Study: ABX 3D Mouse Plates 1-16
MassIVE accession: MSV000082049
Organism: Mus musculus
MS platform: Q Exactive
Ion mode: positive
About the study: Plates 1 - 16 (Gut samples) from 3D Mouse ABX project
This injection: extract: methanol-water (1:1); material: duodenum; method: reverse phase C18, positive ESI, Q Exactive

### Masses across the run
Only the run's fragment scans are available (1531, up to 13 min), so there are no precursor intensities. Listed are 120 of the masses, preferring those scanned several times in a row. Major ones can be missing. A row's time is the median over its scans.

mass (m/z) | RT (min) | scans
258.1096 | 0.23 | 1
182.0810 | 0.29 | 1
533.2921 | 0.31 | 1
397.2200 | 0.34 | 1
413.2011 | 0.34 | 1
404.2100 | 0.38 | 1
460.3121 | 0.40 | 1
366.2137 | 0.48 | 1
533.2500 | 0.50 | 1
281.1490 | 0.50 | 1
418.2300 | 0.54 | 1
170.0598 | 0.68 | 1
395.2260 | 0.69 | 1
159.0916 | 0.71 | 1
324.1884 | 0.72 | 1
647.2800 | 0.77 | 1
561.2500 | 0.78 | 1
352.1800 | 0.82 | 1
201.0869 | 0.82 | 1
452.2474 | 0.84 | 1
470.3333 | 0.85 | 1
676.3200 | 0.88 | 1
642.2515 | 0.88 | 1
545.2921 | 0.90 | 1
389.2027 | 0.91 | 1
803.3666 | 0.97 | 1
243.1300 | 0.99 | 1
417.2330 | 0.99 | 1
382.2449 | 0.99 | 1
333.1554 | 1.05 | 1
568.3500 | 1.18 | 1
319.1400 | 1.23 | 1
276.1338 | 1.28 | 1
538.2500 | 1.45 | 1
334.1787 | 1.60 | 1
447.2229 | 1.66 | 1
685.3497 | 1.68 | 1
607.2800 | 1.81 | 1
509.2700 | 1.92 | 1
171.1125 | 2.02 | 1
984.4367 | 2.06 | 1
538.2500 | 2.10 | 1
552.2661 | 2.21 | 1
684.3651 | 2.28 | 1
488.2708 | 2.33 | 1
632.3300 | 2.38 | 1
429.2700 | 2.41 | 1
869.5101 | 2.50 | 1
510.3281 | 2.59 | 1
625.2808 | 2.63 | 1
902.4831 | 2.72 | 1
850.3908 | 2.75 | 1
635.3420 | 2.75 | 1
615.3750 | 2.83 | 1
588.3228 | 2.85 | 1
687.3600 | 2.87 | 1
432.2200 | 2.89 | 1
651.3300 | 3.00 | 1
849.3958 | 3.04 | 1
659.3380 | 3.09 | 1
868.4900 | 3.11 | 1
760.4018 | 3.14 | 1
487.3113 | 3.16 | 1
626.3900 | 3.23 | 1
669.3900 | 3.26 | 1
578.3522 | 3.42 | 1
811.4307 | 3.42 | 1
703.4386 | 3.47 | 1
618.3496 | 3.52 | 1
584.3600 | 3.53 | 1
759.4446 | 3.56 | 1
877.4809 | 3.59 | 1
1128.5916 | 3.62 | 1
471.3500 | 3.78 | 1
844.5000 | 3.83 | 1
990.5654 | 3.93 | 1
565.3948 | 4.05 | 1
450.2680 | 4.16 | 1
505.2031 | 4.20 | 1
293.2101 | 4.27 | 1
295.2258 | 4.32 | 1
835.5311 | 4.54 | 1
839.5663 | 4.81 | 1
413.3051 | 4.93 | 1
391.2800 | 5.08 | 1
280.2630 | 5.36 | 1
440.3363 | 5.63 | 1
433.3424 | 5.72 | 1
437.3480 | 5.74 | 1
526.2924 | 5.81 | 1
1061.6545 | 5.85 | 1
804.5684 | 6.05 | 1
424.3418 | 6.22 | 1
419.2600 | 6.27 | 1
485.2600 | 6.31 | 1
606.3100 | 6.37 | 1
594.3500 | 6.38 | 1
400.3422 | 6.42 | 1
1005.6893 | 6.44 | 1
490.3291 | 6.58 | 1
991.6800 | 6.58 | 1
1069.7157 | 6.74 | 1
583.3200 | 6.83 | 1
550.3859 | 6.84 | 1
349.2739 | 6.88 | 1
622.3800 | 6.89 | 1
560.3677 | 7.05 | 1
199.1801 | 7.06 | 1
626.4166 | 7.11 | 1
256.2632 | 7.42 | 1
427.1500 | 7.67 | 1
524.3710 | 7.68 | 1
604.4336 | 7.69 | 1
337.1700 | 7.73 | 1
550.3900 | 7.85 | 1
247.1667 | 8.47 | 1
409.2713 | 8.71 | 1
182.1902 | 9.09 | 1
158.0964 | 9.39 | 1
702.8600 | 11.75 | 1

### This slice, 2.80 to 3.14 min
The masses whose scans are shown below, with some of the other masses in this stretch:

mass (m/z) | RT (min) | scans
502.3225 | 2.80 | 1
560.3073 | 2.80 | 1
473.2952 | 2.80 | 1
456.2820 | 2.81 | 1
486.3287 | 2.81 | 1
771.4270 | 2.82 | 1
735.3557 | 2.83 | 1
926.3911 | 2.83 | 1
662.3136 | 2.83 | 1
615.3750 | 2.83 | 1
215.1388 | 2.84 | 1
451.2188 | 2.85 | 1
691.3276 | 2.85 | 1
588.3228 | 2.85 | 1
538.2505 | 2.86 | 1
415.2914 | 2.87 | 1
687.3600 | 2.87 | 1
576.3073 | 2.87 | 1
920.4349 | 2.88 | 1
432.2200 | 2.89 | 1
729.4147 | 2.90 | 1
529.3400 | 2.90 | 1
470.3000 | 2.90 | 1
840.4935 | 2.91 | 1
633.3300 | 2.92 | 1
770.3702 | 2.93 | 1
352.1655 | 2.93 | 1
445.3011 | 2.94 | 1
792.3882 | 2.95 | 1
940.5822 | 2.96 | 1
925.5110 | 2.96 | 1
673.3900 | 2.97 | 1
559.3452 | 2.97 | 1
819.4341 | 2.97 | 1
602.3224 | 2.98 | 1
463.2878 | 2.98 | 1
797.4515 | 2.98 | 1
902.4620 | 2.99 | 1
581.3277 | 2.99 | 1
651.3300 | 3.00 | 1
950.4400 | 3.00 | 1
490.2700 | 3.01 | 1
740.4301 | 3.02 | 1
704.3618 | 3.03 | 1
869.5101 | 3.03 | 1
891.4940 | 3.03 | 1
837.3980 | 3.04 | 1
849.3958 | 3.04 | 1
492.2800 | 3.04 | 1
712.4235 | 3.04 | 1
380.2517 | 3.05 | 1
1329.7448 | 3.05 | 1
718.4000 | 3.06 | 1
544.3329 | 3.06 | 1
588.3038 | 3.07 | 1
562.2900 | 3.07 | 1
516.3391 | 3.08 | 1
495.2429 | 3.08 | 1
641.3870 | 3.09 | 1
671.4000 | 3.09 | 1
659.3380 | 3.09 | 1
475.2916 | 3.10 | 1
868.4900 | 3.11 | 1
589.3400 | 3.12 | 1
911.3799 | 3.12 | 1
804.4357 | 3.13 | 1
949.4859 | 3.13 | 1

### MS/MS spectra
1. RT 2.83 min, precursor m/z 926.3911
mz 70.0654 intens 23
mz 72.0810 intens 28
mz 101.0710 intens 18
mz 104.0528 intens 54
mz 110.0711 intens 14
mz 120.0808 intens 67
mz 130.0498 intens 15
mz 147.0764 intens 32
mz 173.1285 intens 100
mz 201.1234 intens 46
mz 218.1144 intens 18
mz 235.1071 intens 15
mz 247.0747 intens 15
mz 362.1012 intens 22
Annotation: By mass alone: 173.1285 C8H17N2O2+, 147.0764 C5H11N2O3+, 130.0498 C5H8NO3+, 120.0808 C8H10N+, 110.0711 C5H8N3+, 101.0710 C4H9N2O+, 72.0810 C4H10N+, 70.0654 C4H8N+. Commonly read as 120.0808 (phenylalanine immonium), 70.0654 (proline immonium), though other structures fit.

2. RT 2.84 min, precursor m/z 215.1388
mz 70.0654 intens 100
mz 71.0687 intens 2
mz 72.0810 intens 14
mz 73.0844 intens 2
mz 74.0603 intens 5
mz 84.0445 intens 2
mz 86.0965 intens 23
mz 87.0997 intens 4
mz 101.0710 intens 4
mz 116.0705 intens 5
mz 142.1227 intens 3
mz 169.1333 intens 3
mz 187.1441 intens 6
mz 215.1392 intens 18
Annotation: [M+H]+ of C10H18N2O3. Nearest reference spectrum H-Pro-Val-OH, CC(C)C(NC(=O)C1CCCN1)C(=O)O; the fit is partial, so an isomer is as likely. Compound class: Carboxylic acids and derivatives.
Peaks:
- 70.0654 C4H8N+
- 72.0810 C4H10N+
- 74.0603 C3H8NO+
- 84.0445 C4H6NO+
- 86.0965 C5H12N+
- 116.0705 C5H10NO2+ loss of C5H9NO
- 169.1333 C9H17N2O+ loss of CH2O2
- 187.1441 C9H19N2O2+ loss of CO
- 215.1392 C10H19N2O3+ (precursor)

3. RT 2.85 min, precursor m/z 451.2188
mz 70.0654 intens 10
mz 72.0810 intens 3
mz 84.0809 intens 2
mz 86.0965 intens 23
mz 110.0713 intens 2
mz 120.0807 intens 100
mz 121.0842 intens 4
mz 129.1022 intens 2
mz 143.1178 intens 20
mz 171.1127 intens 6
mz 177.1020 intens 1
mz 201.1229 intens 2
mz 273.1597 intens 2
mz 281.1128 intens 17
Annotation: Ion C21H31N4O7+, likely [M+H]+ of C21H30N4O7; structure open. Likely class: Polypeptides.
Peaks:
- 70.0654 C4H8N+
- 86.0965 C5H12N+
- 120.0807 C8H10N+
- 143.1178 C7H15N2O+
- 171.1127 C8H15N2O2+
- 281.1128 C13H17N2O5+

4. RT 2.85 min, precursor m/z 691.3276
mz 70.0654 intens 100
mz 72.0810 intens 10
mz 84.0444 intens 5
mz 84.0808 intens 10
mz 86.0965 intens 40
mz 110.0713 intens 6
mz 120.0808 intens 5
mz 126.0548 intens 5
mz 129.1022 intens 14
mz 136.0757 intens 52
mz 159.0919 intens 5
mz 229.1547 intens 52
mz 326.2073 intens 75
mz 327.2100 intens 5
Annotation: Ion C32H47N6O11+, likely [M+H]+ of C32H46N6O11; structure open. Likely class: Polypeptides.
Peaks:
- 70.0654 C4H8N+
- 72.0810 C4H10N+
- 84.0444 C4H6NO+
- 84.0808 C5H10N+
- 86.0965 C5H12N+
- 110.0713 C5H8N3+
- 120.0808 C8H10N+
- 126.0548 C6H8NO2+
- 136.0757 C8H10NO+
- 159.0919 C10H11N2+
- 229.1547 C11H21N2O3+
- 326.2073 C16H28N3O4+

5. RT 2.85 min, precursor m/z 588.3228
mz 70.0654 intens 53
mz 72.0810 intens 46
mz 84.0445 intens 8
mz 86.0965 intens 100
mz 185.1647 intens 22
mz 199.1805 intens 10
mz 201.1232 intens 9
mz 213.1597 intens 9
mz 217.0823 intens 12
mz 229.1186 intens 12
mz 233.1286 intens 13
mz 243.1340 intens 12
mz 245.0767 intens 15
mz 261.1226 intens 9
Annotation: Ion C26H46N5O10+, likely [M+H]+ of C26H45N5O10; structure open.
Peaks:
- 70.0654 C4H8N+
- 72.0810 C4H10N+
- 84.0445 C4H6NO+
- 86.0965 C5H12N+
- 185.1647 C10H21N2O+
- 199.1805 C11H23N2O+
- 201.1232 C9H17N2O3+
- 213.1597 C11H21N2O2+
- 217.0823 C8H13N2O5+
- 229.1186 C10H17N2O4+
- 233.1286 C13H17N2O2+
- 243.1340 C11H19N2O4+
- 245.0767 C9H13N2O6+
- 261.1226 C14H17N2O3+

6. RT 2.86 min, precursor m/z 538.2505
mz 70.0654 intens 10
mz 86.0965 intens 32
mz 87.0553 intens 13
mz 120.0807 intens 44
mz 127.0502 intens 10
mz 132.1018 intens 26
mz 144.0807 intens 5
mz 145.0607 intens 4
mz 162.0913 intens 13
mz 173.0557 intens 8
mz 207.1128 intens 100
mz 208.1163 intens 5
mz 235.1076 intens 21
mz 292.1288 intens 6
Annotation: Ion C24H36N5O9+, likely [M+H]+ of C24H35N5O9; structure open. Likely class: Polypeptides.
Peaks:
- 70.0654 C4H8N+
- 86.0965 C5H12N+
- 87.0553 C3H7N2O+
- 120.0807 C8H10N+
- 127.0502 C5H7N2O2+
- 132.1018 C6H14NO2+
- 144.0807 C10H10N+
- 145.0607 C5H9N2O3+
- 162.0913 C10H12NO+
- 173.0557 C6H9N2O4+
- 207.1128 C11H15N2O2+
- 235.1076 C12H15N2O3+
- 292.1288 C14H18N3O4+
Possible structures for C24H35N5O9 [M+H]+ (probability):
- CC(C)CC(NC(=O)C(CC(=O)O)NC(=O)CNC(=O)C(Cc1ccccc1)NC(=O)C(N)CO)C(=O)O (in silico): 0.10
- CCC(C)C(NC(=O)C(CC(=O)O)NC(=O)CNC(=O)C(Cc1ccccc1)NC(=O)C(N)CO)C(=O)O (in silico): 0.03
- not listed: 0.87

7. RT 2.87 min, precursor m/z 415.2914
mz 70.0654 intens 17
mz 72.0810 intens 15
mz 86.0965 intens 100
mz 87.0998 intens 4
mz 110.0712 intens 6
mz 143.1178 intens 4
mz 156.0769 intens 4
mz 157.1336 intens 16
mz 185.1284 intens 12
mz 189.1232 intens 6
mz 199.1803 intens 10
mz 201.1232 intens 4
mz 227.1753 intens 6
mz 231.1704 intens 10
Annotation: Ion C20H39N4O5+, likely [M+H]+ of C20H38N4O5; structure open. Likely class: Polypeptides.
Peaks:
- 70.0654 C4H8N+
- 72.0810 C4H10N+
- 86.0965 C5H12N+
- 110.0712 C5H8N3+
- 143.1178 C7H15N2O+
- 156.0769 C6H10N3O2+
- 157.1336 C8H17N2O+
- 185.1284 C9H17N2O2+
- 189.1232 C8H17N2O3+
- 199.1803 C11H23N2O+
- 201.1232 C9H17N2O3+
- 227.1753 C12H23N2O2+
- 231.1704 C11H23N2O3+

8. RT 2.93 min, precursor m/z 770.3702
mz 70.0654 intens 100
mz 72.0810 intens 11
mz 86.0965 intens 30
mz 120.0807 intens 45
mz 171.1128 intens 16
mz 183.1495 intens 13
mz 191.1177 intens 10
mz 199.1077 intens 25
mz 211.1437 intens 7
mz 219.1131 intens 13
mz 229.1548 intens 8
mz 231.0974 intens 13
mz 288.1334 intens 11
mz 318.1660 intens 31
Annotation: Ion formula probably C37H52N7O11+. Likely class: Carboxylic acids and derivatives.
Peaks:
- 70.0654 C4H8N+
- 72.0810 C4H10N+
- 86.0965 C5H12N+
- 120.0807 C8H10N+
- 171.1128 C8H15N2O2+
- 183.1495 C10H19N2O+
- 191.1177 C11H15N2O+
- 199.1077 C9H15N2O3+
- 211.1437 C11H19N2O2+
- 219.1131 C12H15N2O2+
- 229.1548 C11H21N2O3+
- 231.0974 C9H15N2O5+
- 288.1334 C15H18N3O3+

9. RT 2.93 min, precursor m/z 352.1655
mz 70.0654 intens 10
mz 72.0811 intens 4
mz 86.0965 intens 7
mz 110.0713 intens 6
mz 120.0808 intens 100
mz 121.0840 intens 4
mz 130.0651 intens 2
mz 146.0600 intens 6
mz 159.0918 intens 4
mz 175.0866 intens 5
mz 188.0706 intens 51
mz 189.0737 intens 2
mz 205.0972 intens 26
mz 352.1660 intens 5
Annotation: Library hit: H-phe-trp-oh; C20H21N3O3; [M+H]+; NC(Cc1ccccc1)C(=O)NC(Cc1c[nH]c2ccccc12)C(=O)O. (Carboxylic acids and derivatives).
Peaks:
- 70.0654 C4H8N+
- 72.0811 C4H10N+
- 86.0965 C5H12N+
- 110.0713 C5H8N3+
- 120.0808 C8H10N+ phenylalanine immonium
- 130.0651 C9H8N+ indolylmethyl (quinolinium)
- 146.0600 C9H8NO+
- 159.0918 C10H11N2+ tryptophan immonium
- 175.0866 C10H11N2O+
- 188.0706 C11H10NO2+ (*C(Cc1c[nH]c2ccccc12)C(=O)O)
- 205.0972 C11H13N2O2+ (*NC(Cc1c[nH]c2ccccc12)C(=O)O)
- 352.1660 C20H22N3O3+ (precursor)

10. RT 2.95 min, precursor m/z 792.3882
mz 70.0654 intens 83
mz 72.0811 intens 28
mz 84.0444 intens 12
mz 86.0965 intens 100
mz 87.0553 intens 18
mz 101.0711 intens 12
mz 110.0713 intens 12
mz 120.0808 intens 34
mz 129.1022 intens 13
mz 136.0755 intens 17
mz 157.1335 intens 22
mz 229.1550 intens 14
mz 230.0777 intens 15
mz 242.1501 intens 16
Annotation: By mass alone: 157.1335 C8H17N2O+, 136.0755 C8H10NO+, 120.0808 C8H10N+, 110.0713 C5H8N3+, 101.0711 C4H9N2O+, 87.0553 C3H7N2O+, 86.0965 C5H12N+, 84.0444 C4H6NO+, 72.0811 C4H10N+, 70.0654 C4H8N+. Commonly read as 136.0755 (tyrosine immonium), 120.0808 (phenylalanine immonium), 86.0965 (leucine or isoleucine immonium), though other structures fit.

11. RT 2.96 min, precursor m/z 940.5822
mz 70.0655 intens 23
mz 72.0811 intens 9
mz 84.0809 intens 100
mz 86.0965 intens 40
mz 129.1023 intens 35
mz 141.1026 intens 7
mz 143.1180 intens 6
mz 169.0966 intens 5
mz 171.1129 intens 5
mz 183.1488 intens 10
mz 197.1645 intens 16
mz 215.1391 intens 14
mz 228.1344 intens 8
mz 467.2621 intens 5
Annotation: Ion formula probably C43H78N11O12+.
Peaks:
- 70.0655 C4H8N+
- 72.0811 C4H10N+
- 84.0809 C5H10N+
- 86.0965 C5H12N+
- 141.1026 C7H13N2O+
- 143.1180 C7H15N2O+
- 169.0966 C8H13N2O2+
- 171.1129 C8H15N2O2+
- 183.1488 C10H19N2O+
- 197.1645 C11H21N2O+
- 215.1391 C10H19N2O3+
- 228.1344 C10H18N3O3+

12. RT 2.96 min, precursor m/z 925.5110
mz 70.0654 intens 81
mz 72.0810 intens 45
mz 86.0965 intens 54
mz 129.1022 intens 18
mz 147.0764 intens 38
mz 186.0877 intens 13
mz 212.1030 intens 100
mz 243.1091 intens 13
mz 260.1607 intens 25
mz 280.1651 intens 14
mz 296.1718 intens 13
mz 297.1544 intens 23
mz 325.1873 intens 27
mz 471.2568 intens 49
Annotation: Ion formula probably C40H77N8O12S2+. Another ion of the same compound would help confirm this.
Peaks:
- 70.0654 C4H8N+
- 72.0810 C4H10N+
- 86.0965 C5H12N+
- 147.0764 C5H11N2O3+
- 186.0877 C7H12N3O3+
- 212.1030 C9H14N3O3+
- 280.1651 C14H22N3O3+

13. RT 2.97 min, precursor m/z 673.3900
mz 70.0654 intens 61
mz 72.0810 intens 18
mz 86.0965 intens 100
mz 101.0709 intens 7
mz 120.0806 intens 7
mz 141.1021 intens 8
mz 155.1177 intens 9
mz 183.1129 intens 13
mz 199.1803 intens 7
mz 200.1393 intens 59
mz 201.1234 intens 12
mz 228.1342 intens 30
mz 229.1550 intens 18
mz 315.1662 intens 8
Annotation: By mass alone: 155.1177 C8H15N2O+, 141.1021 C7H13N2O+, 120.0806 C8H10N+, 101.0709 C4H9N2O+, 86.0965 C5H12N+, 72.0810 C4H10N+, 70.0654 C4H8N+. Commonly read as 86.0965 (leucine or isoleucine immonium), 70.0654 (proline immonium), though other structures fit.

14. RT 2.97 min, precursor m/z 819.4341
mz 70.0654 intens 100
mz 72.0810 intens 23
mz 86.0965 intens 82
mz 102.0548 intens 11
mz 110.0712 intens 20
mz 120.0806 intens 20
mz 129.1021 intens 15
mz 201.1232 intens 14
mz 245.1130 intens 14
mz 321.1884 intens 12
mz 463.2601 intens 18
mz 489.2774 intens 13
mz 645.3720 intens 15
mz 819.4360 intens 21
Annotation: Ion C35H60N10NaO11+, likely [M+Na]+ of C35H60N10O11; structure open. Another ion of the same compound would help confirm this.
Peaks:
- 70.0654 C4H8N+
- 72.0810 C4H10N+
- 86.0965 C5H12N+
- 102.0548 C4H8NO2+
- 110.0712 C5H8N3+
- 120.0806 C8H10N+
- 201.1232 C9H17N2O3+
- 819.4360 C35H60N10NaO11+ (precursor)

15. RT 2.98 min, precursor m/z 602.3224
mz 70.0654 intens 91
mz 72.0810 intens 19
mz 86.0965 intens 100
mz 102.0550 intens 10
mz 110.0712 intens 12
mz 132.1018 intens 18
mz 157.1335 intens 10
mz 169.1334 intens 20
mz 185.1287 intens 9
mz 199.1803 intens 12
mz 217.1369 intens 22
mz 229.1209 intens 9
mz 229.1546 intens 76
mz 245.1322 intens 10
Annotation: By mass alone: 169.1334 C9H17N2O+, 157.1335 C8H17N2O+, 132.1018 C6H14NO2+, 110.0712 C5H8N3+, 102.0550 C4H8NO2+, 86.0965 C5H12N+, 72.0810 C4H10N+, 70.0654 C4H8N+. Commonly read as 86.0965 (leucine or isoleucine immonium), 70.0654 (proline immonium), though other structures fit. Tentative formulas, best first: C35H44N3O6+, score 0.11.

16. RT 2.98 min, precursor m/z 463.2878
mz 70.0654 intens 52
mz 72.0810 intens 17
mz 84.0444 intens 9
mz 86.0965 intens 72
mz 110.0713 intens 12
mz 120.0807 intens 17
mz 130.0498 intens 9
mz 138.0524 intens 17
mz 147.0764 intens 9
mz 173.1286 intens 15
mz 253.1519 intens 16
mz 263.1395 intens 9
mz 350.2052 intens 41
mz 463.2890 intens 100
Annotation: Ion C22H40N4NaO5+, likely [M+Na]+ of C22H40N4O5; structure open.
Peaks:
- 70.0654 C4H8N+
- 72.0810 C4H10N+
- 84.0444 C4H6NO+
- 86.0965 C5H12N+
- 110.0713 C5H8N3+
- 120.0807 C8H10N+
- 130.0498 C5H8NO3+
- 138.0524 C5H9NNaO2+
- 147.0764 C5H11N2O3+
- 173.1286 C8H17N2O2+
- 253.1519 C11H22N2NaO3+
- 263.1395 C14H19N2O3+
- 350.2052 C16H29N3NaO4+
- 463.2890 C22H40N4NaO5+ (precursor)

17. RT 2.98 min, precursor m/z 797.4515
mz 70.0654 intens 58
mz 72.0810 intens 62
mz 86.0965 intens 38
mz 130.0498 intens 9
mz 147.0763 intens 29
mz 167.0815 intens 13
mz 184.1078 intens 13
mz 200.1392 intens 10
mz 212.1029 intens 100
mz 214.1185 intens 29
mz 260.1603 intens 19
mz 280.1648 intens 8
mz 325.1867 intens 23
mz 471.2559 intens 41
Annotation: Comes out with scan 14, and together they fit one molecule, C35H60N10O11, as [M+Na]+ there and [M+H]+ here. That would make the ion C35H61N10O11+.
Peaks:
- 70.0654 C4H8N+
- 72.0810 C4H10N+
- 86.0965 C5H12N+
- 130.0498 C5H8NO3+
- 147.0763 C5H11N2O3+
- 167.0815 C8H11N2O2+
- 184.1078 C8H14N3O2+
- 200.1392 C9H18N3O2+
- 212.1029 C9H14N3O3+
- 214.1185 C9H16N3O3+
- 260.1603 C11H22N3O4+
- 280.1648 C14H22N3O3+

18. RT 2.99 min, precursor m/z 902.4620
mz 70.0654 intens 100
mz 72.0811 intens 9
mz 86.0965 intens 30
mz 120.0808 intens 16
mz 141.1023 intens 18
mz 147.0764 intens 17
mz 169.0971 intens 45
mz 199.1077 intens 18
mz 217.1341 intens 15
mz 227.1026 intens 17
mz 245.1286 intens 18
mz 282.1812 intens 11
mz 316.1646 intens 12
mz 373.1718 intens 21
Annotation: By mass alone: 169.0971 C8H13N2O2+, 147.0764 C5H11N2O3+, 141.1023 C7H13N2O+, 120.0808 C8H10N+, 86.0965 C5H12N+, 72.0811 C4H10N+, 70.0654 C4H8N+. Commonly read as 120.0808 (phenylalanine immonium), 86.0965 (leucine or isoleucine immonium), 70.0654 (proline immonium), though other structures fit.

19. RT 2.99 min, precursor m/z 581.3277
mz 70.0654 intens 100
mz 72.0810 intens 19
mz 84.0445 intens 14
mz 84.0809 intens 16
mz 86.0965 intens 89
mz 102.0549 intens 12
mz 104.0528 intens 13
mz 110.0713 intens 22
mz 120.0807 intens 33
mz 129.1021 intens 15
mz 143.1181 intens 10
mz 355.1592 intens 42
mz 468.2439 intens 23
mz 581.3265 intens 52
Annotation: Ion formula probably C27H45N6O8+. Another ion of the same compound would help confirm this.
Peaks:
- 70.0654 C4H8N+
- 72.0810 C4H10N+
- 84.0445 C4H6NO+
- 84.0809 C5H10N+
- 86.0965 C5H12N+
- 102.0549 C4H8NO2+
- 110.0713 C5H8N3+
- 120.0807 C8H10N+
- 143.1181 C7H15N2O+
- 468.2439 C21H34N5O7+
- 581.3265 C27H45N6O8+ (precursor)

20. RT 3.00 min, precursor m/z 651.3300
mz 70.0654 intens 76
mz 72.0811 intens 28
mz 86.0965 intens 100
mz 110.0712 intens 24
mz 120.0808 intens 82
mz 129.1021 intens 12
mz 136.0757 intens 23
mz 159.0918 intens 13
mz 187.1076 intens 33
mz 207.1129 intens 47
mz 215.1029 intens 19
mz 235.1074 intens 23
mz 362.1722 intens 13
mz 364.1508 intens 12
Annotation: By mass alone: 159.0918 C10H11N2+, 136.0757 C8H10NO+, 120.0808 C8H10N+, 110.0712 C5H8N3+, 86.0965 C5H12N+, 72.0811 C4H10N+, 70.0654 C4H8N+. Commonly read as 136.0757 (tyrosine immonium), 120.0808 (phenylalanine immonium), 110.0712 (histidine immonium), though other structures fit.

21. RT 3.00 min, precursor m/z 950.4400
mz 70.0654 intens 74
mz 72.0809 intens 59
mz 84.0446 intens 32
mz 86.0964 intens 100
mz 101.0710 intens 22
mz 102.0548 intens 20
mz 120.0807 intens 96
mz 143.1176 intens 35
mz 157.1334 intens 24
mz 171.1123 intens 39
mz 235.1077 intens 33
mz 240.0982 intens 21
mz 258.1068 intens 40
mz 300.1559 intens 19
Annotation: By mass alone: 157.1334 C8H17N2O+, 120.0807 C8H10N+, 102.0548 C4H8NO2+, 101.0710 C4H9N2O+, 86.0964 C5H12N+, 84.0446 C4H6NO+, 72.0809 C4H10N+, 70.0654 C4H8N+. Commonly read as 120.0807 (phenylalanine immonium), 86.0964 (leucine or isoleucine immonium), 84.0446 (glutamate or glutamine fragment), though other structures fit.

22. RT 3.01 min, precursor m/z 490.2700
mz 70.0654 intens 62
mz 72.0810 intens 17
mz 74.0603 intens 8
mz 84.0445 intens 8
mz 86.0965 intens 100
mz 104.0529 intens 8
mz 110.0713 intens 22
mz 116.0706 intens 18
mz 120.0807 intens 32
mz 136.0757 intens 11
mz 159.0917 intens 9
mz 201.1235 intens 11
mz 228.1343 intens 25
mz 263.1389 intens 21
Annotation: By mass alone: 159.0917 C10H11N2+, 136.0757 C8H10NO+, 120.0807 C8H10N+, 116.0706 C5H10NO2+, 110.0713 C5H8N3+, 86.0965 C5H12N+, 84.0445 C4H6NO+, 74.0603 C3H8NO+, 72.0810 C4H10N+, 70.0654 C4H8N+. Commonly read as 120.0807 (phenylalanine immonium), 110.0713 (histidine immonium), 86.0965 (leucine or isoleucine immonium), though other structures fit. Tentative formulas, best first: C29H36N3O4+, score 0.40.

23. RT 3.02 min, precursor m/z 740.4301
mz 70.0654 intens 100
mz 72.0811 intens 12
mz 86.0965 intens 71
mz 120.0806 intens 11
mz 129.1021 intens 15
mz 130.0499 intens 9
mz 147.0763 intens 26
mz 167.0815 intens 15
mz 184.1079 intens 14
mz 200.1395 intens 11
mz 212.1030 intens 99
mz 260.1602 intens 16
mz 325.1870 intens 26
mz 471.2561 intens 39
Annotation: By mass alone: 167.0815 C8H11N2O2+, 147.0763 C5H11N2O3+, 130.0499 C5H8NO3+, 120.0806 C8H10N+, 86.0965 C5H12N+, 72.0811 C4H10N+, 70.0654 C4H8N+. Commonly read as 86.0965 (leucine or isoleucine immonium), 70.0654 (proline immonium), though other structures fit.

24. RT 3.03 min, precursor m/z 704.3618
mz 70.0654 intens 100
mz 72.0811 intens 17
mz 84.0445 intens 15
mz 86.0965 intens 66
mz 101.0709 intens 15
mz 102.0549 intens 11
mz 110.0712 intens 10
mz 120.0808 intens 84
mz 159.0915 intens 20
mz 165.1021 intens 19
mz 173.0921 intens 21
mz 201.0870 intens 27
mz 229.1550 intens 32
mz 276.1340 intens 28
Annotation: Ion C33H50N7O10+, likely [M+H]+ of C33H49N7O10; structure open. Likely class: Polypeptides.
Peaks:
- 70.0654 C4H8N+
- 72.0811 C4H10N+
- 84.0445 C4H6NO+
- 86.0965 C5H12N+
- 101.0709 C4H9N2O+
- 102.0549 C4H8NO2+
- 110.0712 C5H8N3+
- 120.0808 C8H10N+
- 159.0915 C10H11N2+
- 165.1021 C9H13N2O+
- 173.0921 C7H13N2O3+
- 201.0870 C8H13N2O4+
- 229.1550 C11H21N2O3+
- 276.1340 C14H18N3O3+

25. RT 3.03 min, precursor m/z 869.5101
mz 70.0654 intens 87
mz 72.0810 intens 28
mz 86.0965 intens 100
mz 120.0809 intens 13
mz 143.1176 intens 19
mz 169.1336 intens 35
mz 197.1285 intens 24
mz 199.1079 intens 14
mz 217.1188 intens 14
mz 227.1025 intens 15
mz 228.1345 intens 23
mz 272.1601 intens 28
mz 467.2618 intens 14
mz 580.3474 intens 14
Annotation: Ion formula probably C44H69N8O10+. Another ion of the same compound would help confirm this.
Peaks:
- 70.0654 C4H8N+
- 72.0810 C4H10N+
- 86.0965 C5H12N+
- 120.0809 C8H10N+
- 143.1176 C7H15N2O+
- 169.1336 C9H17N2O+
- 197.1285 C10H17N2O2+
- 199.1079 C9H15N2O3+
- 227.1025 C10H15N2O4+
- 228.1345 C10H18N3O3+
- 272.1601 C12H22N3O4+

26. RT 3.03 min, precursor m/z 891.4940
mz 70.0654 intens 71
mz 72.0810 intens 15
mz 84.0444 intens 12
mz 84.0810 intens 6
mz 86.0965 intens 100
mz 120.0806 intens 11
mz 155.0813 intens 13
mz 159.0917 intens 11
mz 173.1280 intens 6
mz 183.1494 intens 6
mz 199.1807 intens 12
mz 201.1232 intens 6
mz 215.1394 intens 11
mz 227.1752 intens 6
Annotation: By mass alone: 159.0917 C10H11N2+, 155.0813 C7H11N2O2+, 120.0806 C8H10N+, 86.0965 C5H12N+, 84.0810 C5H10N+, 84.0444 C4H6NO+, 72.0810 C4H10N+, 70.0654 C4H8N+. Commonly read as 86.0965 (leucine or isoleucine immonium), 70.0654 (proline immonium), though other structures fit.

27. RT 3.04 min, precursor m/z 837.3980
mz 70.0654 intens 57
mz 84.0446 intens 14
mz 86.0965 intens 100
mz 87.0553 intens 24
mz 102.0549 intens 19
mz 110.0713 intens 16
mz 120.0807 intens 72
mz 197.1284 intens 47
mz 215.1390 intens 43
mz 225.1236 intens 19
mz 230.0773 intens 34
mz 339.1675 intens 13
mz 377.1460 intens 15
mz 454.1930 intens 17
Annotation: By mass alone: 120.0807 C8H10N+, 110.0713 C5H8N3+, 102.0549 C4H8NO2+, 87.0553 C3H7N2O+, 86.0965 C5H12N+, 84.0446 C4H6NO+, 70.0654 C4H8N+. Commonly read as 120.0807 (phenylalanine immonium), 110.0713 (histidine immonium), 70.0654 (proline immonium), though other structures fit.

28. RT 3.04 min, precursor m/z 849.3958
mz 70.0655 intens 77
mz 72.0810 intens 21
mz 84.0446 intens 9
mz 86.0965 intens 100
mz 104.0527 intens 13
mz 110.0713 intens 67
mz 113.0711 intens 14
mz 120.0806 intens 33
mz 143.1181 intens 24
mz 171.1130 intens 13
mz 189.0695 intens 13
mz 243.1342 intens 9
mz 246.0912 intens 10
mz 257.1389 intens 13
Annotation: Ion formula probably C36H58N8NaO14+. Another ion of the same compound would help confirm this.
Peaks:
- 70.0655 C4H8N+
- 72.0810 C4H10N+
- 84.0446 C4H6NO+
- 86.0965 C5H12N+
- 110.0713 C5H8N3+
- 113.0711 C5H9N2O+
- 120.0806 C8H10N+
- 143.1181 C7H15N2O+
- 171.1130 C8H15N2O2+
- 189.0695 C15H9+

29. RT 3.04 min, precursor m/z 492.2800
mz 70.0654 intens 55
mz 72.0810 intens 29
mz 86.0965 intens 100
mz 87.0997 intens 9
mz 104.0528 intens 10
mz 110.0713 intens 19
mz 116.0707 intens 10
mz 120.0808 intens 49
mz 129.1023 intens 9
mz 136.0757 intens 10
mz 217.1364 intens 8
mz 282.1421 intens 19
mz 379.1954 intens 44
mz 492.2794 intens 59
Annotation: By mass alone: 136.0757 C8H10NO+, 120.0808 C8H10N+, 116.0707 C5H10NO2+, 110.0713 C5H8N3+, 86.0965 C5H12N+, 72.0810 C4H10N+, 70.0654 C4H8N+. Commonly read as 120.0808 (phenylalanine immonium), 110.0713 (histidine immonium), 86.0965 (leucine or isoleucine immonium), though other structures fit.

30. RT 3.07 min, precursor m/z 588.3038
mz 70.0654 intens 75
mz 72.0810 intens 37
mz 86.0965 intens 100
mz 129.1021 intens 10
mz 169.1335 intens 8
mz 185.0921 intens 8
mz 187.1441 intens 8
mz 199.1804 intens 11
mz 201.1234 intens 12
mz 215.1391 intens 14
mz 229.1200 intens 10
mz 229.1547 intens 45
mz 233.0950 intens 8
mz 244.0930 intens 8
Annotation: Ion formula probably C29H42N5O8+. Another ion of the same compound would help confirm this.
Peaks:
- 70.0654 C4H8N+
- 72.0810 C4H10N+
- 86.0965 C5H12N+
- 169.1335 C9H17N2O+
- 185.0921 C8H13N2O3+
- 187.1441 C9H19N2O2+
- 199.1804 C11H23N2O+
- 201.1234 C9H17N2O3+
- 215.1391 C10H19N2O3+
- 229.1547 C11H21N2O3+
- 244.0930 C9H14N3O5+

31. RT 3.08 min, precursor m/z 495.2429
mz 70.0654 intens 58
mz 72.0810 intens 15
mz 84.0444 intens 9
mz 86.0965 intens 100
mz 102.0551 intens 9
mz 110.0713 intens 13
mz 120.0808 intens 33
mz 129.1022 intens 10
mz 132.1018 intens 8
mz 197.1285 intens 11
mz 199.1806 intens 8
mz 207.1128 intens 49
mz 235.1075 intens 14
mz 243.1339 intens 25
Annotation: The ion is C23H35N4O8+. Likely class: Polypeptides.
Peaks:
- 70.0654 C4H8N+
- 72.0810 C4H10N+
- 84.0444 C4H6NO+
- 86.0965 C5H12N+
- 102.0551 C4H8NO2+
- 110.0713 C5H8N3+
- 120.0808 C8H10N+
- 132.1018 C6H14NO2+
- 197.1285 C10H17N2O2+
- 199.1806 C11H23N2O+
- 207.1128 C11H15N2O2+
- 235.1075 C12H15N2O3+
- 243.1339 C11H19N2O4+

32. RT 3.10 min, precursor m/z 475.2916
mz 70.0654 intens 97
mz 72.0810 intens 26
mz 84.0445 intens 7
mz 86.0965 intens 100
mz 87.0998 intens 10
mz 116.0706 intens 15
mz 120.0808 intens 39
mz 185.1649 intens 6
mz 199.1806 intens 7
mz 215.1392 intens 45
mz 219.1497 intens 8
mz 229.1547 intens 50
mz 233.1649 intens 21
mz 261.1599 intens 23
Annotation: Ion C25H39N4O5+, likely [M+H]+ of C25H38N4O5; structure open. Likely class: Polypeptides.
Peaks:
- 70.0654 C4H8N+
- 72.0810 C4H10N+
- 84.0445 C4H6NO+
- 86.0965 C5H12N+
- 116.0706 C5H10NO2+
- 120.0808 C8H10N+
- 185.1649 C10H21N2O+
- 199.1806 C11H23N2O+
- 215.1392 C10H19N2O3+
- 219.1497 C13H19N2O+
- 229.1547 C11H21N2O3+
- 233.1649 C14H21N2O+
- 261.1599 C15H21N2O2+
Possible structures for C25H38N4O5 [M+H]+ (probability):
- CCC(C)C(N)C(=O)NC(Cc1ccccc1)C(=O)N1CCCC1C(=O)NC(C(=O)O)C(C)C (in silico): 0.14
- CCC(C)C(NC(=O)C(N)Cc1ccccc1)C(=O)N1CCCC1C(=O)NC(C(=O)O)C(C)C (in silico): 0.05
- not listed: 0.81

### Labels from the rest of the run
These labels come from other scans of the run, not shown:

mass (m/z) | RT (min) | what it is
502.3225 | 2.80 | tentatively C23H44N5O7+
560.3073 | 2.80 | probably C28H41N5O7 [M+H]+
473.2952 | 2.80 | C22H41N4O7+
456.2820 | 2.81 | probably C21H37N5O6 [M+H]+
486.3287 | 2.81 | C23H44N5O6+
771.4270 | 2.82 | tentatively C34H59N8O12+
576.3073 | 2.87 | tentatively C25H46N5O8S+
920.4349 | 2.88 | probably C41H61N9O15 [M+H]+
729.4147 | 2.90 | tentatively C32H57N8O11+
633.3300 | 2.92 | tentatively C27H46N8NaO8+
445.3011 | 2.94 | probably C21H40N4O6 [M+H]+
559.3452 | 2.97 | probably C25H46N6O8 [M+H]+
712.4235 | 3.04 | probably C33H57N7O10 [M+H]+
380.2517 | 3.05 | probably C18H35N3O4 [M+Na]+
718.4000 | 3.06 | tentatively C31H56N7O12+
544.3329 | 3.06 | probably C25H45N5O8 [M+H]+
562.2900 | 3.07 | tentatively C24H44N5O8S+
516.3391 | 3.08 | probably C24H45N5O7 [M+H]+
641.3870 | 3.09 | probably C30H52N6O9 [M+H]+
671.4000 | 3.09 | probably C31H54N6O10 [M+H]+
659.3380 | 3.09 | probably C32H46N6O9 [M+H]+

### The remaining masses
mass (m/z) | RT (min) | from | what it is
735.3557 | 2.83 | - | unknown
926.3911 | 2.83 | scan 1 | unknown
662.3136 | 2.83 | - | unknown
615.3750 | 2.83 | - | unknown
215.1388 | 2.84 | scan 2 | tentatively H-Pro-Val-OH or an isomer, C10H18N2O3 [M+H]+
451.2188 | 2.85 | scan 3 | probably C21H30N4O7 [M+H]+
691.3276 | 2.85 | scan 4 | probably C32H46N6O11 [M+H]+
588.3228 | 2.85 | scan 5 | probably C26H45N5O10 [M+H]+
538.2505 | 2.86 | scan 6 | probably C24H35N5O9 [M+H]+
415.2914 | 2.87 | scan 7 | probably C20H38N4O5 [M+H]+
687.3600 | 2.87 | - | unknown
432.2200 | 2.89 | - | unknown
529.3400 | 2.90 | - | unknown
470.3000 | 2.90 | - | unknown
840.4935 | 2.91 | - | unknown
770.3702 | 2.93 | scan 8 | tentatively C37H52N7O11+
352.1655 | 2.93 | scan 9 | putatively H-phe-trp-oh, C20H21N3O3 [M+H]+
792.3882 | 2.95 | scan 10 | unknown
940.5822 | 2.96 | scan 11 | tentatively C43H78N11O12+
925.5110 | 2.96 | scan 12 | tentatively C40H77N8O12S2+
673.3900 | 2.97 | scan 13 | unknown
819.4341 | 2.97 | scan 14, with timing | probably [M+Na]+ of the molecule that gives 797.4515 (C35H60N10O11)
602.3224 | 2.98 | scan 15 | unknown
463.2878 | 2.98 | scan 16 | probably C22H40N4O5 [M+Na]+
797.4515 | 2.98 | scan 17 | probably C35H60N10O11 [M+H]+
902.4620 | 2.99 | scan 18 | unknown
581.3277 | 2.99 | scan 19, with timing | tentatively C27H45N6O8+, though it may just be [M+Na]+ of the molecule that gives 559.3452 (C25H46N6O8)
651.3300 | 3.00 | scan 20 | unknown
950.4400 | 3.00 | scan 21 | unknown
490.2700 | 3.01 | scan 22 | unknown
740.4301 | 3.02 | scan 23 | unknown
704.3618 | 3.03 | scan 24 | probably C33H49N7O10 [M+H]+
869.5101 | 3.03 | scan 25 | tentatively C44H69N8O10+
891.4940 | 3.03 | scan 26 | unknown
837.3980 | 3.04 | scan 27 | unknown
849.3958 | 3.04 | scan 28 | tentatively C36H58N8NaO14+
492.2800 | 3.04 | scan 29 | unknown
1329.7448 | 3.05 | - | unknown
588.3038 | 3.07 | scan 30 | tentatively C29H42N5O8+
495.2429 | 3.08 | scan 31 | C23H35N4O8+
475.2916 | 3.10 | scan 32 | probably C25H38N4O5 [M+H]+
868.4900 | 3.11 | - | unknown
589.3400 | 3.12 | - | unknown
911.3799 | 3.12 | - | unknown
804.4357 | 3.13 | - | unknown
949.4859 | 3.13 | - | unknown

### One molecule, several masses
- At 2.98 min, 2 masses probably come from one molecule, C35H60N10O11: 797.4515 [M+H]+ and 819.4341 [M+Na]+.